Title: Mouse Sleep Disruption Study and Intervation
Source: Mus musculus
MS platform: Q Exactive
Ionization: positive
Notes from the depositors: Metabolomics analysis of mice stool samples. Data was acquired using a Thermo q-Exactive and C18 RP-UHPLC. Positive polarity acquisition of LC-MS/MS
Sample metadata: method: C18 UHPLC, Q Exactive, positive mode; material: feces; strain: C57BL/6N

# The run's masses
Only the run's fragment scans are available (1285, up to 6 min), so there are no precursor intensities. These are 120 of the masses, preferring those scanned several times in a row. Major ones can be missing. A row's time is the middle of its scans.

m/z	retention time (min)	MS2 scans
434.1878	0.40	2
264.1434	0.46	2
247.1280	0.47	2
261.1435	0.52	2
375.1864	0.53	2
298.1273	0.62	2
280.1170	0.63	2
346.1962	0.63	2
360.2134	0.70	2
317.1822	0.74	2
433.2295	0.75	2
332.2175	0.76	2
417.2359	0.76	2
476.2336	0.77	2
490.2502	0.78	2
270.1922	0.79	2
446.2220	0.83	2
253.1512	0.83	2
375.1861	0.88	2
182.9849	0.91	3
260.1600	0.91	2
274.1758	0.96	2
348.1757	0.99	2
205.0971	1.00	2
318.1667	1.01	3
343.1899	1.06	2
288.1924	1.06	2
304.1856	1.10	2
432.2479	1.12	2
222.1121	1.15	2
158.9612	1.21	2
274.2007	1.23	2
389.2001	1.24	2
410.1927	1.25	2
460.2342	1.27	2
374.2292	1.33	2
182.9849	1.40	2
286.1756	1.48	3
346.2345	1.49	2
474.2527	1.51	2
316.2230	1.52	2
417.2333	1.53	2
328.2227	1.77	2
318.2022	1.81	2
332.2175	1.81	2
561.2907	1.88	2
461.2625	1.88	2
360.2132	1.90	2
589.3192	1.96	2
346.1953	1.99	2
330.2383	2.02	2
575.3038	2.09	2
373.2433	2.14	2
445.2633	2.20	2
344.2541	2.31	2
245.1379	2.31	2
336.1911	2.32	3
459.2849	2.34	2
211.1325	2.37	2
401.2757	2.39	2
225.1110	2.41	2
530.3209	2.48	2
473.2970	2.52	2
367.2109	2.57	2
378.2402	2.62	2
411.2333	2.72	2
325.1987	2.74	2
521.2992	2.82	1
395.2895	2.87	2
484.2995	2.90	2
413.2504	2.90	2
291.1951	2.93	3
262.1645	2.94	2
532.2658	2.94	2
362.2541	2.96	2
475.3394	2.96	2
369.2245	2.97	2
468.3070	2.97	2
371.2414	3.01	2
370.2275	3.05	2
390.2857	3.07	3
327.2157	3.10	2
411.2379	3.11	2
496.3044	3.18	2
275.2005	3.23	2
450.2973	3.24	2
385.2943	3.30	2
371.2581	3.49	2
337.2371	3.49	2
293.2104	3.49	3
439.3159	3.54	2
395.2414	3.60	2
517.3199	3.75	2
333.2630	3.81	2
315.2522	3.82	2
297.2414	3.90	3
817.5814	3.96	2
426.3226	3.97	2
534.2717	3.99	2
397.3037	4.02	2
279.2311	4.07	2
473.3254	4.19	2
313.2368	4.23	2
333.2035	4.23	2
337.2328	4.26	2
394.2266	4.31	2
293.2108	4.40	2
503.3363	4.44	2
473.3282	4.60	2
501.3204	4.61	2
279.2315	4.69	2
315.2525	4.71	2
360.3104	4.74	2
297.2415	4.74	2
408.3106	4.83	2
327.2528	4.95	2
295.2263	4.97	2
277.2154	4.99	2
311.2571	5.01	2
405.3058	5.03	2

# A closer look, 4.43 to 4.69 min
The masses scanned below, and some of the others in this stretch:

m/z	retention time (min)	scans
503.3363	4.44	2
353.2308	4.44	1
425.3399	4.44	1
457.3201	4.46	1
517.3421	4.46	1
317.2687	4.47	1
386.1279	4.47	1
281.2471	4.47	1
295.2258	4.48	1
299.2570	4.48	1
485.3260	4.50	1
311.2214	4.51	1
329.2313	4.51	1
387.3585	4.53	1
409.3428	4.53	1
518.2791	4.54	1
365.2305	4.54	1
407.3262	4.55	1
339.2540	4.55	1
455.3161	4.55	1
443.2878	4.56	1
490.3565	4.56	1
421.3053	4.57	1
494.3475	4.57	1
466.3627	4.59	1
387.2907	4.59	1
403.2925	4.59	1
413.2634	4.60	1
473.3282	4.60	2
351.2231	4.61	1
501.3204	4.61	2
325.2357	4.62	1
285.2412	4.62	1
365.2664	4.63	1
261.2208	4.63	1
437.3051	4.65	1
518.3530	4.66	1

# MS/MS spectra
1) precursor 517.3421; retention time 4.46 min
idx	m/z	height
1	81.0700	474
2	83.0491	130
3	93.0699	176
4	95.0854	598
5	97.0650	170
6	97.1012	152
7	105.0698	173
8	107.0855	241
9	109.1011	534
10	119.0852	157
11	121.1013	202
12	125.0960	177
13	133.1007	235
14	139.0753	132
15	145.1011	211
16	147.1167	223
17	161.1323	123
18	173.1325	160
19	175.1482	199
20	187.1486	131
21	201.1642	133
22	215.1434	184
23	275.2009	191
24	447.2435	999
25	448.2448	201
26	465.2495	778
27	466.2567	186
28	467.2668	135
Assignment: By mass alone: 173.1325 C13H17+, 161.1323 C12H17+, 147.1167 C11H15+, 145.1011 C11H13+, 133.1007 C10H13+, 121.1013 C9H13+, 119.0852 C9H11+, 109.1011 C8H13+, 107.0855 C8H11+, 105.0698 C8H9+, 97.1012 C7H13+, 97.0650 C6H9O+, 95.0854 C7H11+, 93.0699 C7H9+, 81.0700 C6H9+.

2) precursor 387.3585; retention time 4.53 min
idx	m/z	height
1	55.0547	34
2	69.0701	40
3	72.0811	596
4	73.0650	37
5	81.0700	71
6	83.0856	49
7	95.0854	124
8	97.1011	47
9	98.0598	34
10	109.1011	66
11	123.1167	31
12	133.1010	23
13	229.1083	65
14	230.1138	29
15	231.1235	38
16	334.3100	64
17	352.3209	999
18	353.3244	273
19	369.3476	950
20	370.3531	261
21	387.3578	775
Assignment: Best ion formula, uncertain: C22H47N2O3+. (p = 0.75).
Assigned peaks:
69.0701 C5H9+
72.0811 C4H10N+
81.0700 C6H9+
83.0856 C6H11+
95.0854 C7H11+
97.1011 C7H13+
109.1011 C8H13+
334.3100 C22H40NO+
352.3209 C22H42NO2+
369.3476 C22H45N2O2+
387.3578 precursor

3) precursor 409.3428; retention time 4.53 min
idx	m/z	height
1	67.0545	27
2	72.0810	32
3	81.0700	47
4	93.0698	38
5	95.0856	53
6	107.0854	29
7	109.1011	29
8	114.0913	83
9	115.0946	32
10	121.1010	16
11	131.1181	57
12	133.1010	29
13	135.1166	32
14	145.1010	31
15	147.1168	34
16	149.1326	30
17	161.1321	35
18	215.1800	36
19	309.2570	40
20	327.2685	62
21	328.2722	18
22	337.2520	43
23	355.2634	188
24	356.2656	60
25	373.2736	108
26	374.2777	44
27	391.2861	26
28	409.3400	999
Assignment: Best ion formula, uncertain: C24H45N2O3+. This scan alone may not settle the call. (p = 0.78).
Assigned peaks:
67.0545 C5H7+
72.0810 C4H10N+
81.0700 C6H9+
93.0698 C7H9+
95.0856 C7H11+
107.0854 C8H11+
109.1011 C8H13+
114.0913 C6H12NO+
121.1010 C9H13+
131.1181 C6H15N2O+
133.1010 C10H13+
135.1166 C10H15+
145.1010 C11H13+
147.1168 C11H15+
149.1326 C11H17+
161.1321 C12H17+
215.1800 C16H23+
309.2570 C23H33+
327.2685 C23H35O+
409.3400 precursor

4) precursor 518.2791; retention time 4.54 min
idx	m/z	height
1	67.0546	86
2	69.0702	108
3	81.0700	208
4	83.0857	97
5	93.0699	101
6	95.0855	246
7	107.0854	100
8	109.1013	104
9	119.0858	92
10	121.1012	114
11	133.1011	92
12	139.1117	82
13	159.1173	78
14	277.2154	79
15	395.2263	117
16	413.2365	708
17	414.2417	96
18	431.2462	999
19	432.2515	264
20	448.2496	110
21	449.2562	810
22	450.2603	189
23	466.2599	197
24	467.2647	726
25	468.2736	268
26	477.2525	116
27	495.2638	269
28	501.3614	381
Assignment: By mass alone: 159.1173 C12H15+, 133.1011 C10H13+, 121.1012 C9H13+, 119.0858 C9H11+, 109.1013 C8H13+, 107.0854 C8H11+, 95.0855 C7H11+, 93.0699 C7H9+, 83.0857 C6H11+, 81.0700 C6H9+, 69.0702 C5H9+, 67.0546 C5H7+.

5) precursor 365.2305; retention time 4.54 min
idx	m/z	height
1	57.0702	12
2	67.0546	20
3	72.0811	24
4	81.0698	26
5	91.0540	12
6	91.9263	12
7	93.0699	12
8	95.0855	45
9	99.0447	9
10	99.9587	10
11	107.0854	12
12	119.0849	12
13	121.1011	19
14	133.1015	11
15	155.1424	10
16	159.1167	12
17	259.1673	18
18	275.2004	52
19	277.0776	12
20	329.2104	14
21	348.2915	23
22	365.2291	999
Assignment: Mass differences fit 2 H2O to 329.2104. By mass alone: 159.1167 C12H15+, 133.1015 C10H13+, 121.1011 C9H13+, 119.0849 C9H11+, 107.0854 C8H11+, 99.0447 C5H7O2+, 95.0855 C7H11+, 93.0699 C7H9+, 91.0540 C7H7+, 81.0698 C6H9+, 72.0811 C4H10N+, 67.0546 C5H7+, 57.0702 C4H9+. Possible markers: 91.0540 (benzyl or tropylium).

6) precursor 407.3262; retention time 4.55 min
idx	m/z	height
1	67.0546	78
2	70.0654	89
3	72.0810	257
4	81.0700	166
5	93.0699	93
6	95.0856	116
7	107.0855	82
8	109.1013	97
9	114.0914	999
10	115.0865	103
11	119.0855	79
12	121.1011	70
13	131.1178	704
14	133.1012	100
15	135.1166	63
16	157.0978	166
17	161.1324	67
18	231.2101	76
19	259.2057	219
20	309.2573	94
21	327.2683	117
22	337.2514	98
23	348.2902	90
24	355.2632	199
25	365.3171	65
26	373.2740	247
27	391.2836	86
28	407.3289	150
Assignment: Composition C24H43N2O3+; not identified further. This scan alone may not settle the call. (p = 0.90).
Assigned peaks:
67.0546 C5H7+
70.0654 C4H8N+
72.0810 C4H10N+
81.0700 C6H9+
93.0699 C7H9+
95.0856 C7H11+
107.0855 C8H11+
109.1013 C8H13+
114.0914 C6H12NO+
115.0865 C5H11N2O+
119.0855 C9H11+
121.1011 C9H13+
131.1178 C6H15N2O+
133.1012 C10H13+
135.1166 C10H15+
157.0978 C7H13N2O2+
161.1324 C12H17+
231.2101 C17H27+
259.2057 C18H27O+
309.2573 C23H33+
327.2683 C23H35O+
348.2902 C22H38NO2+
365.3171 C22H41N2O2+
407.3289 precursor

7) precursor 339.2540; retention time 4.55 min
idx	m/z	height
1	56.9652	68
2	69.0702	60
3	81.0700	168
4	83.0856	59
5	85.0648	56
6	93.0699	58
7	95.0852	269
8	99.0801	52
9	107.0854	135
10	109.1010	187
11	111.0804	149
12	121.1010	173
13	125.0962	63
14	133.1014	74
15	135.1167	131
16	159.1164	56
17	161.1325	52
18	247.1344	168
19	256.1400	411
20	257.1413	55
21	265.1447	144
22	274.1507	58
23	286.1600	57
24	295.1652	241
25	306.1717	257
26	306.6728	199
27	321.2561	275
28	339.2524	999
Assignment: Best ion formula, uncertain: C20H35O4+.

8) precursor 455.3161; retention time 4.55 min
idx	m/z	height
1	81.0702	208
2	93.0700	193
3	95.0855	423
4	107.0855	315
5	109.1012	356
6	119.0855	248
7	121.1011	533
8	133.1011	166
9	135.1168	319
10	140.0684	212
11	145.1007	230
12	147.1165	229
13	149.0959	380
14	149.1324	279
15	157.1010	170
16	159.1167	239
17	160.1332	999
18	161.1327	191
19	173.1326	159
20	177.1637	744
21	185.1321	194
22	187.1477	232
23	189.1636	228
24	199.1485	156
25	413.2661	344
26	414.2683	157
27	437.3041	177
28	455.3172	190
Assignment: Composition C29H43O4+; not identified further. (p = 1.00).
Assigned peaks:
81.0702 C6H9+
93.0700 C7H9+
95.0855 C7H11+
107.0855 C8H11+
109.1012 C8H13+
119.0855 C9H11+
121.1011 C9H13+
133.1011 C10H13+
135.1168 C10H15+
145.1007 C11H13+
147.1165 C11H15+
149.0959 C10H13O+
149.1324 C11H17+
157.1010 C12H13+
159.1167 C12H15+
161.1327 C12H17+
173.1326 C13H17+
177.1637 C13H21+
185.1321 C14H17+
187.1477 C14H19+
189.1636 C14H21+
199.1485 C15H19+
413.2661 C26H37O4+
437.3041 C29H41O3+
455.3172 precursor

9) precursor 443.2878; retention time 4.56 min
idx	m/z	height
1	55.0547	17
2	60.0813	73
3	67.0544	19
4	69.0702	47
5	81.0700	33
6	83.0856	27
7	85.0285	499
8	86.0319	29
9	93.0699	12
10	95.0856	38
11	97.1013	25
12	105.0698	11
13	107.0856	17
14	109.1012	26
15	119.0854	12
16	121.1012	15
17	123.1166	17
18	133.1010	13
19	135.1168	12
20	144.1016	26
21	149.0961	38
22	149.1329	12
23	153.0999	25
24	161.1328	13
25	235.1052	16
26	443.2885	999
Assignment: Ion C24H40N2NaO4+, likely [M+Na]+ of C24H40N2O4; structure open. Another ion of the same compound would help confirm this. (p = 0.77).
Assigned peaks:
60.0813 C3H10N+
69.0702 C5H9+
81.0700 C6H9+
83.0856 C6H11+
85.0285 C4H5O2+
95.0856 C7H11+
97.1013 C7H13+
109.1012 C8H13+
144.1016 C7H14NO2+
149.0961 C10H13O+
153.0999 C6H14N2NaO+
443.2885 precursor

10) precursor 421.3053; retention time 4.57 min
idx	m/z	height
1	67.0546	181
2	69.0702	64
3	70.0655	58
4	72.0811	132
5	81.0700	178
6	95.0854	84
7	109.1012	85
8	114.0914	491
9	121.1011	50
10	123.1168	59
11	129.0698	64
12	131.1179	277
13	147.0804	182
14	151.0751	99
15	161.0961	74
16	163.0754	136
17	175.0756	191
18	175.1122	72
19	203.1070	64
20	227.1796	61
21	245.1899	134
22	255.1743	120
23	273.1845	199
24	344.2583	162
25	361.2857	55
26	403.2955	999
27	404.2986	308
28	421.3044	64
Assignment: Elutes with scan 9, and together they fit one molecule, C24H40N2O4, as [M+Na]+ there and [M+H]+ here. That would make the ion C24H41N2O4+.
Assigned peaks:
67.0546 C5H7+
69.0702 C5H9+
70.0655 C4H8N+
72.0811 C4H10N+
81.0700 C6H9+
95.0854 C7H11+
109.1012 C8H13+
114.0914 C6H12NO+
121.1011 C9H13+
123.1168 C9H15+
129.0698 C10H9+
131.1179 C6H15N2O+
147.0804 C10H11O+
151.0751 C9H11O2+
161.0961 C11H13O+
163.0754 C10H11O2+
175.0756 C11H11O2+
175.1122 C12H15O+
203.1070 C13H15O2+
227.1796 C17H23+
245.1899 C17H25O+
273.1845 C18H25O2+
344.2583 C22H34NO2+
361.2857 C22H37N2O2+
403.2955 C24H39N2O3+
421.3044 precursor

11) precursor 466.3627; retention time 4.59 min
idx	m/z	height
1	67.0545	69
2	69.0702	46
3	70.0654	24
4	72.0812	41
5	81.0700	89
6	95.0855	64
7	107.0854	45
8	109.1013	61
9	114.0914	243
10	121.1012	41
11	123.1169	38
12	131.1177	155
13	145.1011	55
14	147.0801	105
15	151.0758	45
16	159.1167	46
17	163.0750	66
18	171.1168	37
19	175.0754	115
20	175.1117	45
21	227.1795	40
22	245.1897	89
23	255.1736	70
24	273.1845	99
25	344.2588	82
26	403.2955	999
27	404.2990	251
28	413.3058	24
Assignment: By mass alone: 145.1011 C11H13+, 109.1013 C8H13+, 95.0855 C7H11+, 81.0700 C6H9+, 67.0545 C5H7+. Ranked ion formulas (unconfirmed): C26H48N3O4+, score 0.16.

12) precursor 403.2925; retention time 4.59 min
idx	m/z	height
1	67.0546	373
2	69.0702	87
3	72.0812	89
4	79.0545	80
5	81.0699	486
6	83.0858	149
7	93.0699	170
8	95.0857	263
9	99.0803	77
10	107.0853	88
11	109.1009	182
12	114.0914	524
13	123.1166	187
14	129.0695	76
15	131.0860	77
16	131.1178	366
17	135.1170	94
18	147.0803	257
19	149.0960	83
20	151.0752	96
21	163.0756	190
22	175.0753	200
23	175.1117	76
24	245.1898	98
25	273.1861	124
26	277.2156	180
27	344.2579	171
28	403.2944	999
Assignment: Best ion formula, uncertain: C24H39N2O3+. (p = 0.52).
Assigned peaks:
67.0546 C5H7+
69.0702 C5H9+
72.0812 C4H10N+
79.0545 C6H7+
81.0699 C6H9+
83.0858 C6H11+
93.0699 C7H9+
95.0857 C7H11+
99.0803 C6H11O+
107.0853 C8H11+
109.1009 C8H13+
114.0914 C6H12NO+
123.1166 C9H15+
129.0695 C10H9+
131.0860 C10H11+
131.1178 C6H15N2O+
135.1170 C10H15+
147.0803 C10H11O+
149.0960 C10H13O+
151.0752 C9H11O2+
163.0756 C10H11O2+
175.0753 C11H11O2+
175.1117 C12H15O+
245.1898 C17H25O+
273.1861 C18H25O2+
277.2156 C18H29O2+
344.2579 C22H34NO2+
403.2944 precursor

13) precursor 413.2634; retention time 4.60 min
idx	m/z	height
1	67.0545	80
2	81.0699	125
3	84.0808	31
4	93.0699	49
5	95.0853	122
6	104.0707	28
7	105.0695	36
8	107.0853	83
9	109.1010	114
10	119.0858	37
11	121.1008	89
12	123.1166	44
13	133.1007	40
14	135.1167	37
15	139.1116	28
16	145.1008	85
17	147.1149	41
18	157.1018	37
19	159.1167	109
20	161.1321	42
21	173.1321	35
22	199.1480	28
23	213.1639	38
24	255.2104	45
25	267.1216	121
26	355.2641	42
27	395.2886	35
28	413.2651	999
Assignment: By mass alone: 173.1321 C13H17+, 161.1321 C12H17+, 159.1167 C12H15+, 157.1018 C12H13+, 145.1008 C11H13+, 135.1167 C10H15+, 133.1007 C10H13+, 123.1166 C9H15+, 121.1008 C9H13+, 119.0858 C9H11+, 109.1010 C8H13+, 107.0853 C8H11+, 105.0695 C8H9+, 104.0707 C4H10NO2+, 95.0853 C7H11+, 93.0699 C7H9+, 84.0808 C5H10N+, 81.0699 C6H9+, 67.0545 C5H7+. Possible markers: 84.0808 (lysine or pipecolate immonium). Ranked ion formulas (unconfirmed): C21H37N2O6+, score 0.32.

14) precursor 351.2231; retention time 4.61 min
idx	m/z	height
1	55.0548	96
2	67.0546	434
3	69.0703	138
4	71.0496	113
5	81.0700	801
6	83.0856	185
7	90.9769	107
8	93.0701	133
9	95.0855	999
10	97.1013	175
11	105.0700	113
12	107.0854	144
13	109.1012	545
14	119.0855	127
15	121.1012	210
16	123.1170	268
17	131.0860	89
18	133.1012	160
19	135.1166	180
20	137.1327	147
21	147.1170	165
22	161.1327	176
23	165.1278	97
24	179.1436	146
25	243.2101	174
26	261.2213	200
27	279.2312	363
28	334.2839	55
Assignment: By mass alone: 147.1170 C11H15+, 137.1327 C10H17+, 135.1166 C10H15+, 133.1012 C10H13+, 131.0860 C10H11+, 123.1170 C9H15+, 121.1012 C9H13+, 119.0855 C9H11+, 109.1012 C8H13+, 107.0854 C8H11+, 105.0700 C8H9+, 97.1013 C7H13+, 95.0855 C7H11+, 93.0701 C7H9+, 83.0856 C6H11+, 81.0700 C6H9+, 71.0496 C4H7O+, 69.0703 C5H9+, 67.0546 C5H7+, 55.0548 C4H7+.

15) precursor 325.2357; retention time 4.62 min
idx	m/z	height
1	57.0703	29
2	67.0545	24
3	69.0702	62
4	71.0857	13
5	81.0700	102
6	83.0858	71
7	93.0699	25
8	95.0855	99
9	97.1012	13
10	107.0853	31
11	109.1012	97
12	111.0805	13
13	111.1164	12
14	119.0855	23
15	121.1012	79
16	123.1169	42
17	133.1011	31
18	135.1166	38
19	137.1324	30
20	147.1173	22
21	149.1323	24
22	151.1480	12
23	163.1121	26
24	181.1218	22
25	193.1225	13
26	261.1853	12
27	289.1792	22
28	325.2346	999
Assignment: Best ion formula, uncertain: C17H34NaO4+. (p = 0.76).
Assigned peaks:
57.0703 C4H9+
67.0545 C5H7+
69.0702 C5H9+
71.0857 C5H11+
81.0700 C6H9+
83.0858 C6H11+
93.0699 C7H9+
95.0855 C7H11+
97.1012 C7H13+
107.0853 C8H11+
109.1012 C8H13+
111.0805 C7H11O+
111.1164 C8H15+
119.0855 C9H11+
121.1012 C9H13+
123.1169 C9H15+
133.1011 C10H13+
135.1166 C10H15+
137.1324 C10H17+
147.1173 C11H15+
149.1323 C11H17+
151.1480 C11H19+
163.1121 C11H15O+
325.2346 precursor

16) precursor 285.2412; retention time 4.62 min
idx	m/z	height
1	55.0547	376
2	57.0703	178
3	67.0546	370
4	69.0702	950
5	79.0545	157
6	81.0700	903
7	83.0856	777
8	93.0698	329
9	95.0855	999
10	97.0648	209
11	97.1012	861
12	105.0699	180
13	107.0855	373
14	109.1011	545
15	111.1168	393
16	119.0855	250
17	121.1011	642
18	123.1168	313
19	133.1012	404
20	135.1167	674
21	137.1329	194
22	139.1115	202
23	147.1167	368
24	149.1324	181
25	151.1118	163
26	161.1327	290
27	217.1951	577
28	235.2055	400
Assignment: Composition C17H33O3+; not identified further. (p = 1.00).
Assigned peaks:
55.0547 C4H7+
57.0703 C4H9+
67.0546 C5H7+
69.0702 C5H9+
79.0545 C6H7+
81.0700 C6H9+
83.0856 C6H11+
93.0698 C7H9+
95.0855 C7H11+
97.0648 C6H9O+
97.1012 C7H13+
105.0699 C8H9+
107.0855 C8H11+
109.1011 C8H13+
111.1168 C8H15+
119.0855 C9H11+
121.1011 C9H13+
123.1168 C9H15+
133.1012 C10H13+
135.1167 C10H15+
137.1329 C10H17+
139.1115 C9H15O+
147.1167 C11H15+
149.1324 C11H17+
151.1118 C10H15O+
217.1951 C16H25+
235.2055 C16H27O+

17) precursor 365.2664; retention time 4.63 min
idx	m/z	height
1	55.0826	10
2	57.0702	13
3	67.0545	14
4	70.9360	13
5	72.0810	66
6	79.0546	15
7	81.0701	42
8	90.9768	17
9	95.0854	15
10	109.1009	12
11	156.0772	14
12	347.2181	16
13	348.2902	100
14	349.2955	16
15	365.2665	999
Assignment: Best ion formula, uncertain: C22H37O4+. This scan alone may not settle the call.

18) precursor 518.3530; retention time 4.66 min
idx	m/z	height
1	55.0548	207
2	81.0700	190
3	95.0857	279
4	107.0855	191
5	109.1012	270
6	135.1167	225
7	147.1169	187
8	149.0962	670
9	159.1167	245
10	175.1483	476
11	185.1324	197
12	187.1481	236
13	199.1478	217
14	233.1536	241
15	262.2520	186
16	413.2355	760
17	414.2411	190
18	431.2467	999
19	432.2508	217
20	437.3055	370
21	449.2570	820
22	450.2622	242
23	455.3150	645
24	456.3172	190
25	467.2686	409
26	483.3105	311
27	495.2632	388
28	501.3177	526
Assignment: By mass alone: 159.1167 C12H15+, 147.1169 C11H15+, 135.1167 C10H15+, 109.1012 C8H13+, 107.0855 C8H11+, 95.0857 C7H11+, 81.0700 C6H9+, 55.0548 C4H7+.

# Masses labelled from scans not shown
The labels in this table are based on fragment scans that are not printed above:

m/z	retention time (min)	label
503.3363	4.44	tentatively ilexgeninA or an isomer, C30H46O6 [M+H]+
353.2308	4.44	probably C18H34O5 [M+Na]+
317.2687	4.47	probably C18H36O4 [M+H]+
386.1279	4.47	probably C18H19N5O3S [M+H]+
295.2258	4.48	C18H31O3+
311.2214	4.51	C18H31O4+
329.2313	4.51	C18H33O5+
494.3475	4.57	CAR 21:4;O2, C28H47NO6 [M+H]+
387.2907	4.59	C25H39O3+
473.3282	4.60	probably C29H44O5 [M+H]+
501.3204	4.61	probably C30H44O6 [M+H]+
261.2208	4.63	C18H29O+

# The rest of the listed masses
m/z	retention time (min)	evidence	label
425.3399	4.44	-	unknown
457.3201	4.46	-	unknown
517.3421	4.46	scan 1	unknown
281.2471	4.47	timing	probably [M+H-2H2O]+ of the molecule that gives 317.2687 (C18H36O4)
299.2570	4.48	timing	probably [M+H-H2O]+ of the molecule that gives 317.2687 (C18H36O4)
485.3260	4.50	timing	probably [M+H-H2O]+ of the molecule that gives 503.3363 (tentatively ilexgeninA or an isomer)
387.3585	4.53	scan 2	tentatively C22H47N2O3+
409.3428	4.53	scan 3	tentatively C24H45N2O3+
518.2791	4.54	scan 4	unknown
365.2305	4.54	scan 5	unknown
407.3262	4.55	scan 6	probably C24H43N2O3+
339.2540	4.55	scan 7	tentatively C20H35O4+
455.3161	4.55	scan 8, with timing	probably [M+H-H2O]+ of the molecule that gives 473.3282 (C29H44O5)
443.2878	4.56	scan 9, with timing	probably [M+Na]+ of the molecule that gives 421.3053 (C24H40N2O4)
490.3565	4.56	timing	probably [M+NH4]+ of the molecule that gives 473.3282 (C29H44O5)
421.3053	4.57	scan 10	probably C24H40N2O4 [M+H]+
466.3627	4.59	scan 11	unknown
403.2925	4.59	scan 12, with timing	probably [M+H-H2O]+ of the molecule that gives 421.3053 (C24H40N2O4)
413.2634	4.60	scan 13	unknown
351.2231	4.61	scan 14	unknown
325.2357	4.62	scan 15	tentatively C17H34NaO4+
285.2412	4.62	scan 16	C17H33O3+
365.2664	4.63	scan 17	tentatively C22H37O4+
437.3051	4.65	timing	probably [M+H-2H2O]+ of the molecule that gives 473.3282 (C29H44O5)
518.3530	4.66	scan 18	unknown

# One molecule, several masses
- At 4.44 min, 2 masses probably come from one molecule, tentatively ilexgeninA or an isomer (C30H46O6): 503.3363 [M+H]+ and 485.3260 [M+H-H2O]+.
- At 4.47 min, 3 masses probably come from one molecule, C18H36O4: 317.2687 [M+H]+, 299.2570 [M+H-H2O]+ and 281.2471 [M+H-2H2O]+.
- At 4.57 min, 3 masses probably come from one molecule, C24H40N2O4: 421.3053 [M+H]+, 443.2878 [M+Na]+ and 403.2925 [M+H-H2O]+.
- At 4.60 min, 4 masses probably come from one molecule, C29H44O5: 473.3282 [M+H]+, 490.3565 [M+NH4]+, 455.3161 [M+H-H2O]+ and 437.3051 [M+H-2H2O]+.